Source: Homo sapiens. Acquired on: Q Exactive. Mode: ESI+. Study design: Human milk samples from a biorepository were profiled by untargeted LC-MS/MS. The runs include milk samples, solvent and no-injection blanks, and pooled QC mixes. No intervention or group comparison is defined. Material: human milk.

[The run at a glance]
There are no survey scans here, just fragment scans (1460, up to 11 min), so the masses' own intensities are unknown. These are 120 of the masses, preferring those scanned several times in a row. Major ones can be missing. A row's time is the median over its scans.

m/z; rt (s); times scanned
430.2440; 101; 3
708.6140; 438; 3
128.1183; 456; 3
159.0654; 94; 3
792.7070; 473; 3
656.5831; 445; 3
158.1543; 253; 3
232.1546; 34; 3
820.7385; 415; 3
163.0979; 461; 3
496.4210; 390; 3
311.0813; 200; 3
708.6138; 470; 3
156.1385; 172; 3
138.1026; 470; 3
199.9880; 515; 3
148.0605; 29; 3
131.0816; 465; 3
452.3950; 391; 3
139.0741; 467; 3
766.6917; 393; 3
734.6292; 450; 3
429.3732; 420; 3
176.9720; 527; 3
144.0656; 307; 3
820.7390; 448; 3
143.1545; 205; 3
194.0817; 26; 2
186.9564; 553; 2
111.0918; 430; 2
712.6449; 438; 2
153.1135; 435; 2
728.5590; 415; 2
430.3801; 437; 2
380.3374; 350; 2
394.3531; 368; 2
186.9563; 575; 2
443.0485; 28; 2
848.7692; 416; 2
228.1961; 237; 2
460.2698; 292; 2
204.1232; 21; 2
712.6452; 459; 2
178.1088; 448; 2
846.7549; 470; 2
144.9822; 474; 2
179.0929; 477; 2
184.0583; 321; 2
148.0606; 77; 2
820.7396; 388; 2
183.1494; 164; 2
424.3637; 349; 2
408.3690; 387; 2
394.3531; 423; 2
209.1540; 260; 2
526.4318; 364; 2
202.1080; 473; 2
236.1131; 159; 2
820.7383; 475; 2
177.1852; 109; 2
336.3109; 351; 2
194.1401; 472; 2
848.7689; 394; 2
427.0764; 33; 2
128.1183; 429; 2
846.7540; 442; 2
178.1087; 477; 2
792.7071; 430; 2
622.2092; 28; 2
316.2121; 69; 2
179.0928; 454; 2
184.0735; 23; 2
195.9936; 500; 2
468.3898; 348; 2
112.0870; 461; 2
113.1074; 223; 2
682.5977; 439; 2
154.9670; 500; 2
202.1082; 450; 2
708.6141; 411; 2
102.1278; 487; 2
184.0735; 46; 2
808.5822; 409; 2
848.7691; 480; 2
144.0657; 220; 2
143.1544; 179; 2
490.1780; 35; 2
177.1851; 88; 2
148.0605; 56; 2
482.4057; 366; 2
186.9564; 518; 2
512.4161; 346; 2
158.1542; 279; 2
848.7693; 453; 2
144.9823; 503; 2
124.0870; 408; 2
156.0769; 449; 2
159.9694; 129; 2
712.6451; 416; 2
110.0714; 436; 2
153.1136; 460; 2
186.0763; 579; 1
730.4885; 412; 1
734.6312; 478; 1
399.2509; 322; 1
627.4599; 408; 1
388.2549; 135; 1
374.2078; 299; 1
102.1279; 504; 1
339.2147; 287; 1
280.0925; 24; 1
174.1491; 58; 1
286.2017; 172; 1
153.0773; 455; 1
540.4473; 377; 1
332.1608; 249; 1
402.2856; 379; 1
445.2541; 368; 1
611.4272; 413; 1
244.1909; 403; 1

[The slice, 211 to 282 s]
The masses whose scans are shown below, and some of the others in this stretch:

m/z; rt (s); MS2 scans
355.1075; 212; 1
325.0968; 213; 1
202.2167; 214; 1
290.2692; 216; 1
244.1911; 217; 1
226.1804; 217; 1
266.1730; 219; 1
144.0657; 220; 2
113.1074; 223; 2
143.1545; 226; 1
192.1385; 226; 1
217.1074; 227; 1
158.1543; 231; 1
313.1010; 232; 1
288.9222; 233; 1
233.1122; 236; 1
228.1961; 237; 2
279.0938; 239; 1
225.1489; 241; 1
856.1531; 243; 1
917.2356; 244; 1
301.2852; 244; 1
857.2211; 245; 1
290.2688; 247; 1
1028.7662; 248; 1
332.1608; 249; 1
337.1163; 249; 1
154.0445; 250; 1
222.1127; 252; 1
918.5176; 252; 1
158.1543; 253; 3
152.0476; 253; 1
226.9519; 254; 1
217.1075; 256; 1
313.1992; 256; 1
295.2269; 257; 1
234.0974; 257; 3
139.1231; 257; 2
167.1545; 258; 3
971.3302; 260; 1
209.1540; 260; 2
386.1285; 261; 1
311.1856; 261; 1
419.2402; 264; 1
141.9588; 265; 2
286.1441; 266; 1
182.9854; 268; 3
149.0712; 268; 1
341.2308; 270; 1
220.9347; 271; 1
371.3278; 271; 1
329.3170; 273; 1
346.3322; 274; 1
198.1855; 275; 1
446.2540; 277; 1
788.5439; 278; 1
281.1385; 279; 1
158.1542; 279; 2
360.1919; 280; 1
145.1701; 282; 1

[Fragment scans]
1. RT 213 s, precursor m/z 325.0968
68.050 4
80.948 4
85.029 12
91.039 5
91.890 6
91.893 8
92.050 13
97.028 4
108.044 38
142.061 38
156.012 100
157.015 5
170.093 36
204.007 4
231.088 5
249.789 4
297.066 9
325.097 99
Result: Likely formula C13H16N4O4S ([M+H]+, ion C13H17N4O4S+).
Chance of each structure for C13H16N4O4S [M+H]+:
CCOc1nc(NS(=O)(=O)c2ccc(N)cc2)cc(OC)n1 (in silico) 9%
CCOc1cc(NS(=O)(=O)c2ccc(N)cc2)nc(OC)n1 (in silico) 5%
CCOc1cc(OC)nc(NS(=O)(=O)c2ccc(N)cc2)n1 (in silico) 3%
something else 83%
Peaks:
68.050 C4H6N+
85.029 C4H5O2+
91.039 C3H7O3+
92.050 C6H6N+
97.028 C5H5O2+
108.044 C6H6NO+
142.061 C5H8N3O2+
156.012 C6H6NO2S+
170.093 C7H12N3O2+
204.007 C5H6N3O4S+
231.088 C11H11N4O2+ (loss of C2H6O2S)
297.066 C11H13N4O4S+ (loss of C2H4)
325.097 C13H17N4O4S+ (precursor)

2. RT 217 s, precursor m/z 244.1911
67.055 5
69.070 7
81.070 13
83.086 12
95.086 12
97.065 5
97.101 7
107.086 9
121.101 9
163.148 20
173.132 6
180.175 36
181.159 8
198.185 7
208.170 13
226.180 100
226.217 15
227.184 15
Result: Likely formula C13H25NO3 ([M+H]+, ion C13H26NO3+). Likely class: Fatty Acyls.
Chance of each structure for C13H25NO3 [M+H]+:
13-amino-13-oxotridecanoic acid, NC(=O)CCCCCCCCCCCC(=O)O (in silico) 21%
something else 79%
Peaks:
67.055 C5H7+
69.070 C5H9+
81.070 C6H9+
83.086 C6H11+
95.086 C7H11+
97.065 C6H9O+
97.101 C7H13+
107.086 C8H11+
121.101 C9H13+
163.148 C12H19+
173.132 C13H17+
180.175 C12H22N+ (loss of CH2O2 + H2O)
181.159 C12H21O+ (loss of CH5NO2)
198.185 C12H24NO+ (loss of CH2O2)
208.170 C13H22NO+ (loss of 2 H2O)
226.180 C13H24NO2+ (loss of H2O)

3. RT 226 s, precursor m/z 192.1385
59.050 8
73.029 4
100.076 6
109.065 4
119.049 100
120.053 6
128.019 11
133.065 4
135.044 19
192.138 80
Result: Composition C12H18NO+; not identified further. Likely class: Benzene and substituted derivatives.
Peaks:
59.050 C3H7O+
100.076 C5H10NO+ (loss of C7H8)
109.065 C7H9O+ (loss of C5H9N)
119.049 C8H7O+ (loss of C4H11N)
133.065 C9H9O+ (loss of C3H9N)
192.138 C12H18NO+ (precursor)

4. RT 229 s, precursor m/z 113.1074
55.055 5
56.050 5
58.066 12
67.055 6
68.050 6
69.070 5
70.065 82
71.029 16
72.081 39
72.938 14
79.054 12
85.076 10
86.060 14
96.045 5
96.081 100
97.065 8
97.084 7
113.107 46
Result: Composition C6H13N2+; not identified further.
Peaks:
55.055 C4H7+ (loss of C2H6N2)
56.050 C3H6N+ (loss of C3H7N)
58.066 C3H8N+ (loss of C3H5N)
67.055 C5H7+ (loss of CH6N2)
68.050 C4H6N+ (loss of C2H7N)
69.070 C5H9+ (loss of CH4N2)
70.065 C4H8N+ (loss of C2H5N)
72.081 C4H10N+ (loss of C2H3N)
85.076 C4H9N2+ (loss of C2H4)
96.081 C6H10N+ (loss of NH3)
113.107 C6H13N2+ (precursor)

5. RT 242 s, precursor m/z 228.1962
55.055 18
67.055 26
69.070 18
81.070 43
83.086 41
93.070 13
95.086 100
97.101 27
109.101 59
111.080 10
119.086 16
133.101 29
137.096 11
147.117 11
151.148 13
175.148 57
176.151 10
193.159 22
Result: Composition C13H26NO2+; not identified further.
Peaks:
55.055 C4H7+
67.055 C5H7+
69.070 C5H9+
81.070 C6H9+
83.086 C6H11+
93.070 C7H9+
95.086 C7H11+
97.101 C7H13+
109.101 C8H13+
111.080 C7H11O+
119.086 C9H11+
133.101 C10H13+
147.117 C11H15+
151.148 C11H19+ (loss of C2H7NO2)
175.148 C13H19+ (loss of 2 H2O + NH3)
193.159 C13H21O+ (loss of H2O + NH3)

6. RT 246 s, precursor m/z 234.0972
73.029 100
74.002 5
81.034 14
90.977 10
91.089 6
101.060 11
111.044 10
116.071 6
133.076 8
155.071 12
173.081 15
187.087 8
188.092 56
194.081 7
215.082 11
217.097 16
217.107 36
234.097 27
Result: Composition C9H16NO6+; not identified further.
Chance of each structure for C9H15NO6 [M+H]+:
2-[bis(2-formyloxyethyl)amino]ethyl formate, O=COCCN(CCOC=O)CCOC=O 17%
2-[(1-carboxy-2-methylpropyl)amino]butanedioic acid, CC(C)C(NC(CC(=O)O)C(=O)O)C(=O)O 4%
2-[[(1S)-1-carboxyethyl]amino]hexanedioic acid, CC(NC(CCCC(=O)O)C(=O)O)C(=O)O 3%
something else 76%
Peaks:
73.029 C3H5O2+
81.034 C5H5O+
101.060 C5H9O2+
111.044 C6H7O2+
116.071 C5H10NO2+
155.071 C8H11O3+ (loss of CH5NO3)
173.081 C8H13O4+ (loss of CH3NO2)
188.092 C8H14NO4+ (loss of CH2O2)
234.097 C9H16NO6+ (precursor)

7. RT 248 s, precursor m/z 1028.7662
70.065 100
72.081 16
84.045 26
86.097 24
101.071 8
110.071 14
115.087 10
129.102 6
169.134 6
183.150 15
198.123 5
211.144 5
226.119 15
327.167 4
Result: Fragments with one fitting formula: 169.134 C9H17N2O+, 129.102 C6H13N2O+, 115.087 C5H11N2O+, 110.071 C5H8N3+, 101.071 C4H9N2O+, 86.097 C5H12N+, 84.045 C4H6NO+, 72.081 C4H10N+, 70.065 C4H8N+. Often a marker: 86.097 (leucine or isoleucine immonium), 84.045 (glutamate or glutamine fragment), 70.065 (proline immonium); isomers are possible.

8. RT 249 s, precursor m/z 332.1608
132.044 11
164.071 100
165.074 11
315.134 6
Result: Likely COC(=O)Nc1ccc(Cc2ccc(NC(=O)OC)cc2)cc1 (C17H18N2O4, [M+NH4]+). Likely class: Benzene and substituted derivatives.
Chance of each structure for C17H18N2O4 [M+NH4]+:
COC(=O)Nc1ccc(Cc2ccc(NC(=O)OC)cc2)cc1 80%
something else 20%
Peaks:
132.044 C8H6NO+
164.071 C9H10NO2+ (*Cc1ccc(NC(=O)OC)cc1)
315.134 C17H19N2O4+ (loss of NH3)

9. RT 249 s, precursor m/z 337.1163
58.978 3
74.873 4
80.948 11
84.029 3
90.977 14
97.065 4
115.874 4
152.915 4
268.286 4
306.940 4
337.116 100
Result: Elutes with scan 8, and the two masses fit one molecule, C17H18N2O4, as [M+NH4]+ there and [M+Na]+ here. So this ion is probably C17H18N2NaO4+.

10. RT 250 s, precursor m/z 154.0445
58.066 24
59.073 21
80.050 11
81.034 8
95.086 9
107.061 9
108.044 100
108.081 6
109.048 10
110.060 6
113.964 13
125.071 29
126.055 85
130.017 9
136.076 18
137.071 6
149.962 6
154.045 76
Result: Fragments with one fitting formula: 107.061 C6H7N2+, 81.034 C5H5O+, 80.050 C5H6N+.

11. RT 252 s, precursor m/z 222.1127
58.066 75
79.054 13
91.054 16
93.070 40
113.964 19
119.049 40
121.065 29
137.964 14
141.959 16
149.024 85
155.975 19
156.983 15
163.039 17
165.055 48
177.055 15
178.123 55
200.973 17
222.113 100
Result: Composition C12H16NO3+; not identified further.
Chance of each structure for C12H16NO3 [M]+:
C[N+](C)(C)CC(=O)c1ccc(C(=O)O)cc1 (in silico) 10%
[2-(1,3-benzodioxol-5-yl)-2-oxoethyl]-trimethylazanium, C[N+](C)(C)CC(=O)c1ccc2c(c1)OCO2 3%
something else 87%
Peaks:
58.066 C3H8N+
79.054 C6H7+
91.054 C7H7+
93.070 C7H9+
119.049 C8H7O+
121.065 C8H9O+
149.024 C8H5O3+ (loss of C4H11N)
163.039 C9H7O3+ (loss of C3H9N)
165.055 C9H9O3+ (loss of C3H7N)
177.055 C10H9O3+ (loss of C2H7N)
178.123 C11H16NO+ (loss of CO2)
222.113 C12H16NO3+ (precursor)

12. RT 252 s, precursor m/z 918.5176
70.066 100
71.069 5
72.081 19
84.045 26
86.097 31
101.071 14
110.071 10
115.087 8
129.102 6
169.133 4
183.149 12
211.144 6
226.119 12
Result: Fragments with one fitting formula: 129.102 C6H13N2O+, 115.087 C5H11N2O+, 110.071 C5H8N3+, 101.071 C4H9N2O+, 86.097 C5H12N+, 84.045 C4H6NO+, 72.081 C4H10N+, 70.066 C4H8N+. Often a marker: 86.097 (leucine or isoleucine immonium), 84.045 (glutamate or glutamine fragment), 70.066 (proline immonium); isomers are possible.

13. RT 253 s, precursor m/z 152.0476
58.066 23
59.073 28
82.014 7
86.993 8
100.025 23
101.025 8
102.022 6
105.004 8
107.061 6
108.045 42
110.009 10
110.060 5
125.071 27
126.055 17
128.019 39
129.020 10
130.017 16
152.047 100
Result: Fragments with one fitting formula: 108.045 C6H6NO+, 58.066 C3H8N+.

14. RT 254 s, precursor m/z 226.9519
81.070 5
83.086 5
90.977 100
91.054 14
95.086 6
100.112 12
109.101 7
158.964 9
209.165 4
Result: Reads as salt cluster ion.

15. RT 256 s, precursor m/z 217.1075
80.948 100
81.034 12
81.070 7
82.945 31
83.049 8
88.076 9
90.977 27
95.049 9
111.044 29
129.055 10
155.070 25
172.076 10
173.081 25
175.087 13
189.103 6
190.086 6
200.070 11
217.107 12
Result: Tentative composition C10H17O5+. This spectrum alone may not be enough to confirm it. Some main peaks are unassigned, so the spectrum may be mixed.

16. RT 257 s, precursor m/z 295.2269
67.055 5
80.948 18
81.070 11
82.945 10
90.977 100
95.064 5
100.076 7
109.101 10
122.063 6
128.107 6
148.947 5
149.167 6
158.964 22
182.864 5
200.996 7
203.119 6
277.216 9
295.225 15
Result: Composition C18H31O3+; not identified further. This scan alone may not settle the call. Some main peaks are unassigned, so the spectrum may be mixed.

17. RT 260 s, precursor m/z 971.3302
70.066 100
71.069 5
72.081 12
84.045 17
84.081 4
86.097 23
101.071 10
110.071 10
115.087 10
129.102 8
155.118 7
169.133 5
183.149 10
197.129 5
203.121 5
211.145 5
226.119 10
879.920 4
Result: Fragments with one fitting formula: 169.133 C9H17N2O+, 155.118 C8H15N2O+, 129.102 C6H13N2O+, 115.087 C5H11N2O+, 110.071 C5H8N3+, 101.071 C4H9N2O+, 86.097 C5H12N+, 84.045 C4H6NO+, 72.081 C4H10N+, 70.066 C4H8N+. Often a marker: 86.097 (leucine or isoleucine immonium), 84.045 (glutamate or glutamine fragment), 70.066 (proline immonium); isomers are possible.

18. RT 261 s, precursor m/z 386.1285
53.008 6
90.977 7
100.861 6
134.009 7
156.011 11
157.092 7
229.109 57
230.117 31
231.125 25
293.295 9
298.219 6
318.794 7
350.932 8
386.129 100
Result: Likely formula C18H19N5O3S ([M+H]+, ion C18H20N5O3S+).
Chance of each structure for C18H19N5O3S [M+H]+:
Nc1ccc(S(=O)(=O)Nc2nc3ccccc3nc2N2CCOCC2)cc1 26%
something else 74%
Peaks:
156.011 C6H6NO2S+
229.109 C12H13N4O+
230.117 C12H14N4O+•
231.125 C12H15N4O+
386.129 C18H20N5O3S+ (precursor)

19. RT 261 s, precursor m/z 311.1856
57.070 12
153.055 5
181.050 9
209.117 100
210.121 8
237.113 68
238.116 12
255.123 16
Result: Likely formula C17H26O5 ([M+H]+, ion C17H27O5+).
Peaks:
57.070 C4H9+
153.055 C8H9O3+
181.050 C9H9O4+
209.117 C12H17O3+
237.113 C13H17O4+ (loss of C4H10O)
255.123 C13H19O5+ (loss of C4H8)

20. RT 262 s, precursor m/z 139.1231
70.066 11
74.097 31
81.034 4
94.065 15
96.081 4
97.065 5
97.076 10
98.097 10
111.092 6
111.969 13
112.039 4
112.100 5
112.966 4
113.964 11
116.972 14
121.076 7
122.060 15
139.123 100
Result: Tentative composition C8H15N2+.
Peaks:
70.066 C4H8N+ (loss of C4H7N)
74.097 C4H12N+ (loss of C4H3N)
94.065 C6H8N+ (loss of C2H7N)
96.081 C6H10N+ (loss of C2H5N)
97.076 C5H9N2+ (loss of C3H6)
98.097 C6H12N+ (loss of C2H3N)
111.092 C6H11N2+ (loss of C2H4)
139.123 C8H15N2+ (precursor)

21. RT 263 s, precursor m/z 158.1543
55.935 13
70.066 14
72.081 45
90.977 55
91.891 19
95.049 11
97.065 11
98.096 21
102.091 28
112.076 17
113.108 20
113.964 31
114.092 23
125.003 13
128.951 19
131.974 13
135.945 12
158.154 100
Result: Likely formula C9H19NO ([M+H]+, ion C9H20NO+). Some main peaks are unassigned, so the spectrum may be mixed.

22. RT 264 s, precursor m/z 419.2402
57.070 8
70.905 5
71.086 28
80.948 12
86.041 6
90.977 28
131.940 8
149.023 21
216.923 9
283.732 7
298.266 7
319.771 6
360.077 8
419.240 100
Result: Composition C22H36NaO6+; not identified further. Another ion of the same compound would help confirm this.

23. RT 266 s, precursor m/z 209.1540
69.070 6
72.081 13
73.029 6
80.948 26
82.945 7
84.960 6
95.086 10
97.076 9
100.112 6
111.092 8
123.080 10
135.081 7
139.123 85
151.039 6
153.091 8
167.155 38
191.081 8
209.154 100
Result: Tentative composition C13H21O2+. This scan alone may not settle the call. Some main peaks are unassigned, so the spectrum may be mixed.

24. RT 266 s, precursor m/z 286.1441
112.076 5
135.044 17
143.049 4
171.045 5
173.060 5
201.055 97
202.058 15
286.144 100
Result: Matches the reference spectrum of Piperine. Formula C17H19NO3, ion [M+H]+, structure C(C=CC(=O)N1CCCCC1)=Cc1ccc2c(c1)OCO2.
Peaks:
112.076 C6H10NO+ (*C(=O)N1CCCCC1)
135.044 C8H7O2+
143.049 C10H7O+
171.045 C11H7O2+
173.060 C11H9O2+ (*C=CC=Cc1ccc2c(c1)OCO2)
201.055 C12H9O3+ (*C(=O)C=CC=Cc1ccc2c(c1)OCO2)
286.144 C17H20NO3+ (precursor)

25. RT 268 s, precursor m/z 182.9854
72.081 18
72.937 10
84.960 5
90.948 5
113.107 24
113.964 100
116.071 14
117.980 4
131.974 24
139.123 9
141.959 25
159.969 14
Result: Reads as inorganic or metal-containing ion.

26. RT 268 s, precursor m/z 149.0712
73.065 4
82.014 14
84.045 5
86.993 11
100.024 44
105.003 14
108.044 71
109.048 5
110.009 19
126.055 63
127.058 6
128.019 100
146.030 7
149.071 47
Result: Tentative composition C8H9N2O+. Some main peaks are unassigned, so the spectrum may be mixed.

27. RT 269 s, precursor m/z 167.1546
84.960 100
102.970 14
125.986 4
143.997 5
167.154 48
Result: Tentative composition C10H19N2+. This spectrum alone may not be enough to confirm it. Some main peaks are unassigned, so the spectrum may be mixed.

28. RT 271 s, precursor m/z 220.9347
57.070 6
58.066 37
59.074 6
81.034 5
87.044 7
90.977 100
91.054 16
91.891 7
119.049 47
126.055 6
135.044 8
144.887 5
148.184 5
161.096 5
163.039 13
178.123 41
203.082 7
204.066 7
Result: Not annotated.

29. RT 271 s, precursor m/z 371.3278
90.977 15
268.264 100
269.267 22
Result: Composition C21H43N2O3+; not identified further.
Peaks:
268.264 C17H34NO+

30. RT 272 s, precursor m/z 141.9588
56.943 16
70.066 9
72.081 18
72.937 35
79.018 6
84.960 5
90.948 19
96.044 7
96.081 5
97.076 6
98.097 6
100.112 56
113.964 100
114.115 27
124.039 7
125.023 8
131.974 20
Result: Reads as inorganic or metal-containing ion.

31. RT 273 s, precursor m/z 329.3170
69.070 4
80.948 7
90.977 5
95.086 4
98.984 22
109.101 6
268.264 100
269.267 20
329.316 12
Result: [M+H]+ of C19H40N2O2; a weak lead is N,N-dimethyl-3-(tetradecanoylamino)propan-1-amine oxide, CCCCCCCCCCCCCC(=O)NCCC[N+](C)(C)[O-] or something close to it. Likely class: Fatty Acyls.
Peaks:
69.070 C5H9+
95.086 C7H11+
109.101 C8H13+
268.264 C17H34NO+ (loss of C2H7NO)
329.316 C19H41N2O2+ (precursor)

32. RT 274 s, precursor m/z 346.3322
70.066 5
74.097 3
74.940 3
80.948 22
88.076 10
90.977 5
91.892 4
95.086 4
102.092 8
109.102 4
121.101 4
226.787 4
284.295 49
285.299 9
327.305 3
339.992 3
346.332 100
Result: [M+H]+ of C20H43NO3; a weak lead is 2-[2-(2-hydroxyethoxy)ethyl-tetradecylamino]ethanol, CCCCCCCCCCCCCCN(CCO)CCOCCO or something close to it.
Peaks:
70.066 C4H8N+
74.097 C4H12N+
88.076 C4H10NO+
95.086 C7H11+
102.092 C5H12NO+
109.102 C8H13+
121.101 C9H13+
284.295 C18H38NO+ (loss of C2H6O2)
346.332 C20H44NO3+ (precursor)

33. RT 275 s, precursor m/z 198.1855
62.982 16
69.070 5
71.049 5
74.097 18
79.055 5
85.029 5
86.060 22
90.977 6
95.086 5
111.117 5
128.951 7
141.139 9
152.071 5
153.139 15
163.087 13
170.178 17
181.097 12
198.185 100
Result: Likely formula C12H23NO ([M+H]+, ion C12H24NO+).

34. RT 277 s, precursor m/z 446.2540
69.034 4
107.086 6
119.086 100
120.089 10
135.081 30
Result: Likely formula C25H32O6 ([M+NH4]+, ion C25H36NO6+).
Chance of each structure for C25H32O6 [M+NH4]+:
Cc1ccc(C2OC(C(O)CO)C3OC(c4ccc(C)c(C)c4)OC(C)C3O2)cc1C 13%
Cc1ccc(C2OC3COC(c4ccc(C(C)C)cc4)OC3C(C(O)CO)O2)cc1C 9%
Cc1ccc(C2OCC3OC(c4ccc(C(C)C)cc4)OC(C(O)CO)C3O2)cc1C 5%
something else 73%
Peaks:
69.034 C4H5O+
107.086 C8H11+
119.086 C9H11+
135.081 C9H11O+

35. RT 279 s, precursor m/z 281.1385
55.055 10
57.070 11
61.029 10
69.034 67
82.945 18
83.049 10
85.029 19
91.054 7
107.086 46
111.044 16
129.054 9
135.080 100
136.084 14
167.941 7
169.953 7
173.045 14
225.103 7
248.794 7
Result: Composition C15H21O5+; not identified further.
Chance of each structure for C15H22O6 [M+H-H2O]+:
Cc1ccc(C2OC(CO)C(O)C(C(O)CO)O2)cc1C 27%
Cc1ccc(C2OCC(O)C(C(O)C(O)CO)O2)cc1C 9%
Cc1ccc(C2OCC(O)C(C(O)C(O)CO)O2)c(C)c1 7%
something else 57%
Peaks:
55.055 C4H7+
57.070 C4H9+
61.029 C2H5O2+
69.034 C4H5O+
83.049 C5H7O+
85.029 C4H5O2+
91.054 C7H7+
107.086 C8H11+
111.044 C6H7O2+
129.054 C6H9O3+
135.080 C9H11O+
173.045 C7H9O5+

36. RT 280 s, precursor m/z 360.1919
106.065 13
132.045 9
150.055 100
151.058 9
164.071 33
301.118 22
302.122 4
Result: Likely formula C19H22N2O4 ([M+NH4]+, ion C19H26N3O4+).
Chance of each structure for C19H22N2O4 [M+NH4]+:
COC(=O)Nc1ccc(Cc2ccc(NC(=O)OC(C)C)cc2)cc1 (in silico) 21%
CCCOC(=O)Nc1ccc(Cc2ccc(NC(=O)OC)cc2)cc1 5%
something else 74%
Peaks:
106.065 C7H8N+
132.045 C8H6NO+
150.055 C8H8NO2+
164.071 C9H10NO2+
301.118 C16H17N2O4+ (loss of C3H9N)

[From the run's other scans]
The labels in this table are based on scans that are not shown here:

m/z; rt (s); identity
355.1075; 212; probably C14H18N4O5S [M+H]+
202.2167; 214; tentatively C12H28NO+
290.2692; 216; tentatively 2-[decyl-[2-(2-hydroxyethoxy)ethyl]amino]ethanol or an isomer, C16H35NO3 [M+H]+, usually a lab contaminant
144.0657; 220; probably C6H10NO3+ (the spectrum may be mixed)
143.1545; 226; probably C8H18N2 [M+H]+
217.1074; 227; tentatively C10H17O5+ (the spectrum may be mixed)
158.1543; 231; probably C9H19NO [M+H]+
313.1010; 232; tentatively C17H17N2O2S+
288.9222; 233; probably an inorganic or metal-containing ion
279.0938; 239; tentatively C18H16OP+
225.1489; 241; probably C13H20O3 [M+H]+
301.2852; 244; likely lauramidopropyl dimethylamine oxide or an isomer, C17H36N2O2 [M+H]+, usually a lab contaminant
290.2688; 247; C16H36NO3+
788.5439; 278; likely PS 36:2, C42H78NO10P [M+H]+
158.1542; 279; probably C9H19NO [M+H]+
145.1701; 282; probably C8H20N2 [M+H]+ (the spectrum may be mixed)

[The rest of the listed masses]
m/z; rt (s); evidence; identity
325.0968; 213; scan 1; probably C13H16N4O4S [M+H]+
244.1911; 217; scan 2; probably C13H25NO3 [M+H]+
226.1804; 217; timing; probably [M+H-H2O]+ of the molecule that gives 244.1911 (C13H25NO3)
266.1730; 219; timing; probably [M+Na]+ of the molecule that gives 244.1911 (C13H25NO3)
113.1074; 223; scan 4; C6H13N2+
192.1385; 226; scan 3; C12H18NO+
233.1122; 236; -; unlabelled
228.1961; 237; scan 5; C13H26NO2+
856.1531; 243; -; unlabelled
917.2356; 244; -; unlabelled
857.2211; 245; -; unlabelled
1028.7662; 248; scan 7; unlabelled
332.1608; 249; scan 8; likely COC(=O)Nc1ccc(Cc2ccc(NC(=O)OC)cc2)cc1, C17H18N2O4 [M+NH4]+, usually a lab contaminant
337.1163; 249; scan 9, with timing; probably [M+Na]+ of the molecule that gives 332.1608 (likely COC(=O)Nc1ccc(Cc2ccc(NC(=O)OC)cc2)cc1), usually a lab contaminant
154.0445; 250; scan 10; unlabelled
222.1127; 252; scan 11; C12H16NO3+
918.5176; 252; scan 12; unlabelled
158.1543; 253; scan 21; probably C9H19NO [M+H]+ (the spectrum may be mixed)
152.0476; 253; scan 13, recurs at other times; unlabelled (perhaps background, or a peak's tail)
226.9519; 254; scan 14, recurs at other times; probably a salt cluster ion (perhaps background, or a peak's tail)
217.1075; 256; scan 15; tentatively C10H17O5+ (the spectrum may be mixed)
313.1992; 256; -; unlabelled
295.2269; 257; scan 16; probably C18H31O3+ (the spectrum may be mixed)
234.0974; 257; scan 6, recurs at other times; C9H16NO6+ (perhaps background, or a peak's tail)
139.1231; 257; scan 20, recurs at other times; tentatively C8H15N2+ (perhaps background, or a peak's tail)
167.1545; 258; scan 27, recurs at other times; tentatively C10H19N2+ (the spectrum may be mixed) (perhaps background, or a peak's tail)
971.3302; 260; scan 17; unlabelled
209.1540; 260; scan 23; tentatively C13H21O2+ (the spectrum may be mixed)
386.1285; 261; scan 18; probably C18H19N5O3S [M+H]+
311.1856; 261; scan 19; probably C17H26O5 [M+H]+
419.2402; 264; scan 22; probably C22H36NaO6+
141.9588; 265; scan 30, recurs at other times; probably an inorganic or metal-containing ion (perhaps background, or a peak's tail)
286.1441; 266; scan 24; putatively Piperine, C17H19NO3 [M+H]+
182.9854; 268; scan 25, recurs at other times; probably an inorganic or metal-containing ion (perhaps background, or a peak's tail)
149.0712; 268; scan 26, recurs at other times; tentatively C8H9N2O+ (the spectrum may be mixed) (perhaps background, or a peak's tail)
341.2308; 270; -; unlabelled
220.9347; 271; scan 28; unlabelled
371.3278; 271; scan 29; C21H43N2O3+
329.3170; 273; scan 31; tentatively N,N-dimethyl-3-(tetradecanoylamino)propan-1-amine oxide or an isomer, C19H40N2O2 [M+H]+, usually a lab contaminant
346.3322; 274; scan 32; tentatively 2-[2-(2-hydroxyethoxy)ethyl-tetradecylamino]ethanol or an isomer, C20H43NO3 [M+H]+, usually a lab contaminant
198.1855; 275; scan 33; probably C12H23NO [M+H]+
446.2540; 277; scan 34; probably C25H32O6 [M+NH4]+
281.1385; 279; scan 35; C15H21O5+
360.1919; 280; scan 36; probably C19H22N2O4 [M+NH4]+

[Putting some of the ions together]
- At 217 s, 3 masses probably come from one molecule, C13H25NO3: 244.1911 [M+H]+, 266.1730 [M+Na]+ and 226.1804 [M+H-H2O]+.
- At 249 s, 2 masses probably come from one molecule, likely COC(=O)Nc1ccc(Cc2ccc(NC(=O)OC)cc2)cc1 (C17H18N2O4), usually a lab contaminant: 332.1608 [M+NH4]+ and 337.1163 [M+Na]+.